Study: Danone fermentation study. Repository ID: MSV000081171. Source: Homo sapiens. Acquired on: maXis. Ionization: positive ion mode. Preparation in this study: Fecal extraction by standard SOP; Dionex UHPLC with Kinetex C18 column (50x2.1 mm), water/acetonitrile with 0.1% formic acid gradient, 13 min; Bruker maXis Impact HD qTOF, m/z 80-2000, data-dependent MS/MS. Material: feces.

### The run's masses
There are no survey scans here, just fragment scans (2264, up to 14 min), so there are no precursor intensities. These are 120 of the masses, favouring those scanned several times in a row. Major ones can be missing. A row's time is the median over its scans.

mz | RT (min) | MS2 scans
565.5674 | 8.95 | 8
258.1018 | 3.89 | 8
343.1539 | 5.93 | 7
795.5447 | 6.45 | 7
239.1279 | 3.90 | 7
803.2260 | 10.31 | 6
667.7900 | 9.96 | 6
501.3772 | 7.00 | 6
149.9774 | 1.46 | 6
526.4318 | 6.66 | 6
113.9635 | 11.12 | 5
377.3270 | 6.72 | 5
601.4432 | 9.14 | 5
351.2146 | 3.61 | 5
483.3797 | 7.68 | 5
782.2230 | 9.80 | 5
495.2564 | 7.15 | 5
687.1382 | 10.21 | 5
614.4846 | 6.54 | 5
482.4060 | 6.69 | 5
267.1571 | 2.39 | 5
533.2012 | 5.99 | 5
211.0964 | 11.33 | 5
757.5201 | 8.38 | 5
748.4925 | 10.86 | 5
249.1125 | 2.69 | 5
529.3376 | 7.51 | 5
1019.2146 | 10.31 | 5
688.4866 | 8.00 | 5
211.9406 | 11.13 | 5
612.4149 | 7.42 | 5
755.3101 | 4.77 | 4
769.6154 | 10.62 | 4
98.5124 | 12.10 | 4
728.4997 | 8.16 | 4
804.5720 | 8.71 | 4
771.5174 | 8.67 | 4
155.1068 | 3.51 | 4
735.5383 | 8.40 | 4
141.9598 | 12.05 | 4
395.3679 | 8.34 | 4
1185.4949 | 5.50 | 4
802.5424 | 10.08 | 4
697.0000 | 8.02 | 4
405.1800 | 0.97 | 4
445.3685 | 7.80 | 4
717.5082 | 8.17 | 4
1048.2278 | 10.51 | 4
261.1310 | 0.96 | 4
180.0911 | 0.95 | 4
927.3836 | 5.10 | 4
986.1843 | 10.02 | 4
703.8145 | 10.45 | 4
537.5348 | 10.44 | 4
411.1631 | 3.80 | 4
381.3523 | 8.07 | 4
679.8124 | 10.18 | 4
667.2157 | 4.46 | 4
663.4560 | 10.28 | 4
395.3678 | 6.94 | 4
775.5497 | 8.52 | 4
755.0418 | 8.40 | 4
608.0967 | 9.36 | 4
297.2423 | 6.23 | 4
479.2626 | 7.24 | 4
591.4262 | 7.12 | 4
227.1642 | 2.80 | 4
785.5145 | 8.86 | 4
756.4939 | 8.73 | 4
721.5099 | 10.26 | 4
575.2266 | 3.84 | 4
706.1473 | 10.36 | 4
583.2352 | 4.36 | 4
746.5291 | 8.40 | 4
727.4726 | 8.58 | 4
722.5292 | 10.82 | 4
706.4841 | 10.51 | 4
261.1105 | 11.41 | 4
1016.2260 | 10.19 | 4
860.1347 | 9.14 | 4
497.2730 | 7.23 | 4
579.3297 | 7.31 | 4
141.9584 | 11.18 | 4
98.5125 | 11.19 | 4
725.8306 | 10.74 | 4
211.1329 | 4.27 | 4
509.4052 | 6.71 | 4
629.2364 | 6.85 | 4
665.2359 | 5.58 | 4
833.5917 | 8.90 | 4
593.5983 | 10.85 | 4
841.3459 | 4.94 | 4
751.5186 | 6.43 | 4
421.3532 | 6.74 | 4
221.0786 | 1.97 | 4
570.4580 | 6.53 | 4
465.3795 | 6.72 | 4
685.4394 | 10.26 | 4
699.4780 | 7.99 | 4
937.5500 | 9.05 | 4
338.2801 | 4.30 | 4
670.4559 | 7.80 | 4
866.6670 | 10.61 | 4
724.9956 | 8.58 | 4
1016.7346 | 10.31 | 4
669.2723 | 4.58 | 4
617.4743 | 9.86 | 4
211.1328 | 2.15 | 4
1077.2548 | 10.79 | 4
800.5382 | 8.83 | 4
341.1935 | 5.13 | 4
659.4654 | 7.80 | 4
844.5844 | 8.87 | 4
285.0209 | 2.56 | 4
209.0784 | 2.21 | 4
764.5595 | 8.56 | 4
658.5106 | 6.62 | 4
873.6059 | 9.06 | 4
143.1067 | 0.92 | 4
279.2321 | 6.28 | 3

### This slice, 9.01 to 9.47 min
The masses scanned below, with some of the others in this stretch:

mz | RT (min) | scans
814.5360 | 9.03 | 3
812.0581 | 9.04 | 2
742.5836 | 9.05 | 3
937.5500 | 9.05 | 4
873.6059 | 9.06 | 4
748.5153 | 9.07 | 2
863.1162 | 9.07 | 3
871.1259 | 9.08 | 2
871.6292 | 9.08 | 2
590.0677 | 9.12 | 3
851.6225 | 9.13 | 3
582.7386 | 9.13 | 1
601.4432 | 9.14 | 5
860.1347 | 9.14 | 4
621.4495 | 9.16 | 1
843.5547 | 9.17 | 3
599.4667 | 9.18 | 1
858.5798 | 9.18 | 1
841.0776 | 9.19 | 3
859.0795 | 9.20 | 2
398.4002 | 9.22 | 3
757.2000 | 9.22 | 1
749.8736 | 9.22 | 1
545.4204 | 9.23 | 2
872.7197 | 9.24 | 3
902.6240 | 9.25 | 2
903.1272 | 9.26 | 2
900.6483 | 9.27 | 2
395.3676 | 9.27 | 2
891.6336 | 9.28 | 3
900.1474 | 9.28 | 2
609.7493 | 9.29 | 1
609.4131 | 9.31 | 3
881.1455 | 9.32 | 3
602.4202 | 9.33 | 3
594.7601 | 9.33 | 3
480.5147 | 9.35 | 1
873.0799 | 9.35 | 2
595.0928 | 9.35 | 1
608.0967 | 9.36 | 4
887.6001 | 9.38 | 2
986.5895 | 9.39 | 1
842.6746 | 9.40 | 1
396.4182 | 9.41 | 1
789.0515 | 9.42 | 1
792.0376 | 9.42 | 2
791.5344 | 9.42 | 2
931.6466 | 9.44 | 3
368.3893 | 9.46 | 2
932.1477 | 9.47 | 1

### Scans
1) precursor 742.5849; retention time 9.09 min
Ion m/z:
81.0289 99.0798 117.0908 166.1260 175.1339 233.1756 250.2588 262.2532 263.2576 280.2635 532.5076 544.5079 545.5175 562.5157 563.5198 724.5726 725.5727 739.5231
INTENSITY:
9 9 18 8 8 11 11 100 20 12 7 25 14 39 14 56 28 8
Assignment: Ion C42H80NO9+, likely [M+H]+ of C42H79NO9; structure open.
Peak assignments: 724.5726 C42H78NO8+ loss of H2O; 562.5157 C36H68NO3+; 545.5175 C36H67NO2+•; 544.5079 C36H66NO2+; 532.5076 C35H66NO2+; 280.2635 C18H34NO+; 262.2532 C18H32N+; 233.1756 C12H25O4+; 117.0908 C6H13O2+; 99.0798 C6H11O+

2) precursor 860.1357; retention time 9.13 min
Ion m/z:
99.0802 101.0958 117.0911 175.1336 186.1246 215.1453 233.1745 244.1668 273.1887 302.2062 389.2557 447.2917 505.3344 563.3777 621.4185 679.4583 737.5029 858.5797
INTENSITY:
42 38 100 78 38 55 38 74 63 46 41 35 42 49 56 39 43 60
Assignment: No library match. No formula scored well. Small ions: 117.0911 C6H13O2+.

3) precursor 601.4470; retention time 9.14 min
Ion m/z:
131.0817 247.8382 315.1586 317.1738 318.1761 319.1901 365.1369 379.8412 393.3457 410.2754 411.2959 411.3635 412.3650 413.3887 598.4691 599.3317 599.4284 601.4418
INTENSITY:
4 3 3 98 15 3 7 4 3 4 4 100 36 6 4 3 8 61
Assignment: Ion formula probably C37H61O6+. A better scan would help confirm this.
Peak assignments: 601.4418 C37H61O6+ (precursor); 411.3635 C29H47O+; 317.1738 C19H25O4+

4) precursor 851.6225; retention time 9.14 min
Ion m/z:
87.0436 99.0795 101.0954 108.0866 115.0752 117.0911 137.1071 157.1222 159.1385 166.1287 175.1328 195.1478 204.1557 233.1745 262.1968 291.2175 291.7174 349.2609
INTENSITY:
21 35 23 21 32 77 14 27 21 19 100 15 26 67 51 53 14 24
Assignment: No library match. No formula scored well. Small ions: 159.1385 C9H19O2+, 157.1222 C9H17O2+, 137.1071 C8H13N2+, 117.0911 C6H13O2+, 87.0436 C4H7O2+.

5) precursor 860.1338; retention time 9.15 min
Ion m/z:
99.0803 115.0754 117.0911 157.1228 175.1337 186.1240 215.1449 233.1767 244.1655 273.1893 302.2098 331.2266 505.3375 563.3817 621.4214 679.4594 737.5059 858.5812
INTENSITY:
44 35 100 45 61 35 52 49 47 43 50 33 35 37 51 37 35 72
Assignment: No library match. No formula scored well. Small ions: 157.1228 C9H17O2+, 117.0911 C6H13O2+, 115.0754 C6H11O2+.

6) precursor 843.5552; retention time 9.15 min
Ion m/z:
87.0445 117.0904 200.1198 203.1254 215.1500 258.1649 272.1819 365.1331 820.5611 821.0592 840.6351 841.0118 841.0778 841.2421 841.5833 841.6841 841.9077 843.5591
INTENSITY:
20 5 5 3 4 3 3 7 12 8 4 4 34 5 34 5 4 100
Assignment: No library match. No formula scored well. Small ions: 87.0445 C4H7O2+.

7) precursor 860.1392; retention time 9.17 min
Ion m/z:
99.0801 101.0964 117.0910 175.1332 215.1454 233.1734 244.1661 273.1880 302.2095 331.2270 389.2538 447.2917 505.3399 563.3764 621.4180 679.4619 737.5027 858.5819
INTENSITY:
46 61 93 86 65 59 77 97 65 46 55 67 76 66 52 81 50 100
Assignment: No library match. No formula scored well. Small ions: 117.0910 C6H13O2+, 101.0964 C6H13O+.

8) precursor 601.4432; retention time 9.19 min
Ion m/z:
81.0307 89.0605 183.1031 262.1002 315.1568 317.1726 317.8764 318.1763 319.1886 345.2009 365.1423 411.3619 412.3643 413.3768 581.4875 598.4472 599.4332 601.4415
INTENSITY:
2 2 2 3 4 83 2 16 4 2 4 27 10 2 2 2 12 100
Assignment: Ion formula probably C37H61O6+. A better scan would help confirm this.
Peak assignments: 601.4415 C37H61O6+ (precursor); 411.3619 C29H47O+; 319.1886 C19H27O4+; 317.1726 C19H25O4+

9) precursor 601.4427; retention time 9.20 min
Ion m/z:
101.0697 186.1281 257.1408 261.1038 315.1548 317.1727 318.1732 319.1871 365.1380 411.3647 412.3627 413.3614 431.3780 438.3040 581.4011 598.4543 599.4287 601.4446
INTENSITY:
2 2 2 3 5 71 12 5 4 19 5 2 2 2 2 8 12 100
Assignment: Ion formula probably C37H61O6+. A better scan would help confirm this.
Peak assignments: 601.4446 C37H61O6+ (precursor); 317.1727 C19H25O4+

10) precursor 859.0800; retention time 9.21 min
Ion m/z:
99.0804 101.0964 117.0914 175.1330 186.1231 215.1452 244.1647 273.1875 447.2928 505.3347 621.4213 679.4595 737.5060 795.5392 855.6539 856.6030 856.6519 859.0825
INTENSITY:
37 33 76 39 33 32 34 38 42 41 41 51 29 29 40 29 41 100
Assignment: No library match. No formula scored well. Small ions: 117.0914 C6H13O2+, 101.0964 C6H13O+.

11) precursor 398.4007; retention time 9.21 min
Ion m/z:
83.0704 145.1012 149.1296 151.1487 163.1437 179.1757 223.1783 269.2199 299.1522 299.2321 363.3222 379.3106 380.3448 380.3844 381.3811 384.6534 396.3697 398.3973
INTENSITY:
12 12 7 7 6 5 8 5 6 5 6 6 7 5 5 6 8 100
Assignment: Ion formula probably C25H52NO2+. A better scan would help confirm this.

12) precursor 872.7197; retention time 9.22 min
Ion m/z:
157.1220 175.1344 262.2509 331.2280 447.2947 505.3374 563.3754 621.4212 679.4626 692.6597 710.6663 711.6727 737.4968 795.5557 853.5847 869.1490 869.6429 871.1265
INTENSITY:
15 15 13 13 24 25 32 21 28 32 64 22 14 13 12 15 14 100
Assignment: Ion formula probably C50H98NO10+. A better scan would help confirm this.

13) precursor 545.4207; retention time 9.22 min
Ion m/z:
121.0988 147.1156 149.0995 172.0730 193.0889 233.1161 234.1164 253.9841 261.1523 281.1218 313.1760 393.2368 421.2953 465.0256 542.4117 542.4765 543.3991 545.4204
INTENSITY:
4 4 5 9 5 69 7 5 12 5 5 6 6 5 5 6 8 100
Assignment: Ion formula probably C34H57O5+.
Peak assignments: 545.4204 C34H57O5+ (precursor); 421.2953 C25H41O5+; 233.1161 C14H17O3+; 147.1156 C11H15+

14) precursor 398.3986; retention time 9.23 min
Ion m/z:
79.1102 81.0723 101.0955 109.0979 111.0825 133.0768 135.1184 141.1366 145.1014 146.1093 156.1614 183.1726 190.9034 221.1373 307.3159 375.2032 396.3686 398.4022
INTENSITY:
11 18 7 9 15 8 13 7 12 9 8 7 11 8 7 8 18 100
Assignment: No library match. No formula scored well. Small ions: 145.1014 C11H13+.

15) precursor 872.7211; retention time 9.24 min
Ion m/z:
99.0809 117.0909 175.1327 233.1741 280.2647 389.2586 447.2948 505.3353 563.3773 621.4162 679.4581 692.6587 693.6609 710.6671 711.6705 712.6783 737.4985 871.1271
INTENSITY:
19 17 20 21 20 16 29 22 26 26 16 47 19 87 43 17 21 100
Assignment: Ion formula probably C50H98NO10+.
Peak assignments: 712.6783 C44H90NO5+; 710.6671 C44H88NO5+; 563.3773 C29H55O10+; 505.3353 C26H49O9+; 447.2948 C23H43O8+; 280.2647 C18H34NO+; 233.1741 C12H25O4+; 175.1327 C9H19O3+; 117.0909 C6H13O2+; 99.0809 C6H11O+

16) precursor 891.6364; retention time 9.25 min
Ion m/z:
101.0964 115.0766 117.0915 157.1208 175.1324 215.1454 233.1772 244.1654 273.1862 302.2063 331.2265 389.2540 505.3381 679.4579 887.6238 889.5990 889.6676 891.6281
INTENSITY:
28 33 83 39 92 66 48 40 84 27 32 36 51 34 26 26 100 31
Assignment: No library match. No formula scored well. Small ions: 117.0915 C6H13O2+, 101.0964 C6H13O+.

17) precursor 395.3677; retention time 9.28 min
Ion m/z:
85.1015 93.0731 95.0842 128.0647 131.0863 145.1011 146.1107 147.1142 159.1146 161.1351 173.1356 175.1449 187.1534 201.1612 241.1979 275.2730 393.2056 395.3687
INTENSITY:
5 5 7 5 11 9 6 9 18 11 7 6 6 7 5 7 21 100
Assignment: Ion formula probably C29H47+.

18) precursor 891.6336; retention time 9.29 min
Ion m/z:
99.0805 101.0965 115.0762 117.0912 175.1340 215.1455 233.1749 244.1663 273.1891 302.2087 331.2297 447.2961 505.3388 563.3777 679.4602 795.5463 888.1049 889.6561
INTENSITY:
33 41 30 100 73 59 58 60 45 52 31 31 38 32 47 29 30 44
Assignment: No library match. No formula scored well. Small ions: 117.0912 C6H13O2+, 101.0965 C6H13O+, 99.0805 C6H11O+.

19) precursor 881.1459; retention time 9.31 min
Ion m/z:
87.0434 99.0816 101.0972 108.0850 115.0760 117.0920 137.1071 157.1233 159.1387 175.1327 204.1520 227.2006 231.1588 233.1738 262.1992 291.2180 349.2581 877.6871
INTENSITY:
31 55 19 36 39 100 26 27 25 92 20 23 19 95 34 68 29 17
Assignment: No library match. No formula scored well. Small ions: 159.1387 C9H19O2+, 137.1071 C8H13N2+, 115.0760 C6H11O2+, 87.0434 C4H7O2+.

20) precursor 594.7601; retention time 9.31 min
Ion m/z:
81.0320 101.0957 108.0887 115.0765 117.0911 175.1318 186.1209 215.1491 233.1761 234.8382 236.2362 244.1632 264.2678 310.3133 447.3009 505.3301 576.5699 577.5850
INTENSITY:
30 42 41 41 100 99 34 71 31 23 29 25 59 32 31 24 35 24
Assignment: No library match. No formula scored well. Small ions: 117.0911 C6H13O2+.

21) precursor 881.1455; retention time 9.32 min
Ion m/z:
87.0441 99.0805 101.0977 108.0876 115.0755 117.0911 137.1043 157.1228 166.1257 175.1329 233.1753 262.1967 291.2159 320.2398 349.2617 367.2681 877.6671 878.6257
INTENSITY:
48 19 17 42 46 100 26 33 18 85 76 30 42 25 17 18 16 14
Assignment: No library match. No formula scored well. Small ions: 157.1228 C9H17O2+, 117.0911 C6H13O2+, 115.0755 C6H11O2+, 99.0805 C6H11O+, 87.0441 C4H7O2+.

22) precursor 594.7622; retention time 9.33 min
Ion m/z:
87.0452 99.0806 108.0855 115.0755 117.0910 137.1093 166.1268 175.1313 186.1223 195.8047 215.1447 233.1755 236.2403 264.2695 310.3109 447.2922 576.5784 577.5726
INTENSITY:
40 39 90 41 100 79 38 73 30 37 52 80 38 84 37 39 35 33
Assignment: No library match. No formula scored well. Small ions: 117.0910 C6H13O2+, 115.0755 C6H11O2+, 99.0806 C6H11O+.

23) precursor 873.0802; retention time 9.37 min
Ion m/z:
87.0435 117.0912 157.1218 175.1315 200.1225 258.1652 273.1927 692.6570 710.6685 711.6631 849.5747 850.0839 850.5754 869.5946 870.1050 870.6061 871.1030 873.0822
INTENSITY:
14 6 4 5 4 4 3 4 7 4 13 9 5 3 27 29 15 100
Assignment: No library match. No formula scored well. Small ions: 117.0912 C6H13O2+, 87.0435 C4H7O2+.

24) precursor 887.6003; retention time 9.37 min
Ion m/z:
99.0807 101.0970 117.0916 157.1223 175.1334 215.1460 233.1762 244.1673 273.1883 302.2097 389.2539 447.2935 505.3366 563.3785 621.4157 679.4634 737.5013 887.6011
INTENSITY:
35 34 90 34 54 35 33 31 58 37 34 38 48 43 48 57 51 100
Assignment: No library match. No formula scored well. Small ions: 157.1223 C9H17O2+, 117.0916 C6H13O2+, 99.0807 C6H11O+.

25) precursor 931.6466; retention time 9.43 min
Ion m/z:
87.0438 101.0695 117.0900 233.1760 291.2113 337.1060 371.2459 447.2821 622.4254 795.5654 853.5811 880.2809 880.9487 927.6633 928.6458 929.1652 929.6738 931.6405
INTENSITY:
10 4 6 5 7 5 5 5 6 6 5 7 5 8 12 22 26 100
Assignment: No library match. No formula scored well. Small ions: 87.0438 C4H7O2+.

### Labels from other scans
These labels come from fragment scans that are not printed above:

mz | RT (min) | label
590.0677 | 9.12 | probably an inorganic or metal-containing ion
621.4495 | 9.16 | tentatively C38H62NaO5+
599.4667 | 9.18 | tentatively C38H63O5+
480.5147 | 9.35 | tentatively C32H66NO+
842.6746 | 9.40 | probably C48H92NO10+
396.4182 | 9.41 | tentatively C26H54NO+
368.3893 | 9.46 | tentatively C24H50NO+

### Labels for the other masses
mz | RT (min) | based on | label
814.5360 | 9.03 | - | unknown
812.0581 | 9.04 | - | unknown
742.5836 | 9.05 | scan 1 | probably C42H79NO9 [M+H]+
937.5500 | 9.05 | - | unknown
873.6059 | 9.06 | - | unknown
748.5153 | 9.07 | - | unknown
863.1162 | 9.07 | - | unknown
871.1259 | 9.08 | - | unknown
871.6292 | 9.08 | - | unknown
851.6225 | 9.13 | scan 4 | unknown
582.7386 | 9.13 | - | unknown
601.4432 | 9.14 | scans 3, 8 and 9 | tentatively C37H61O6+
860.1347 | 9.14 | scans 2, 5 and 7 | unknown
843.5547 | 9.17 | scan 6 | unknown
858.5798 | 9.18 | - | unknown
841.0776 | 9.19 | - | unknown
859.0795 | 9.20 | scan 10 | unknown
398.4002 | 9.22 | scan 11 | tentatively C25H52NO2+
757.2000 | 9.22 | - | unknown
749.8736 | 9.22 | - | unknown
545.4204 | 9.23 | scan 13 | tentatively C34H57O5+
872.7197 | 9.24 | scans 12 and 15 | tentatively C50H98NO10+
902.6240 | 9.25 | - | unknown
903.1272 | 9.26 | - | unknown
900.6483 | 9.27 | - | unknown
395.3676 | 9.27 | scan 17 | tentatively C29H47+
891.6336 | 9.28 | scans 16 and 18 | unknown
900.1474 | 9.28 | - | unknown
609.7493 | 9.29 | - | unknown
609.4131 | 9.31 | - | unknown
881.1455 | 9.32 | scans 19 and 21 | unknown
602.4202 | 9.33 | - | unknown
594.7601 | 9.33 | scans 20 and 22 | unknown
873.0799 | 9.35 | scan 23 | unknown
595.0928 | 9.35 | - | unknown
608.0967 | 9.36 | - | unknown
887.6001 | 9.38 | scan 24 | unknown
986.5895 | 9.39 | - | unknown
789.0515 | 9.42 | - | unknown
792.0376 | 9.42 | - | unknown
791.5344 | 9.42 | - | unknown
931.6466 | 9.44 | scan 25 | unknown
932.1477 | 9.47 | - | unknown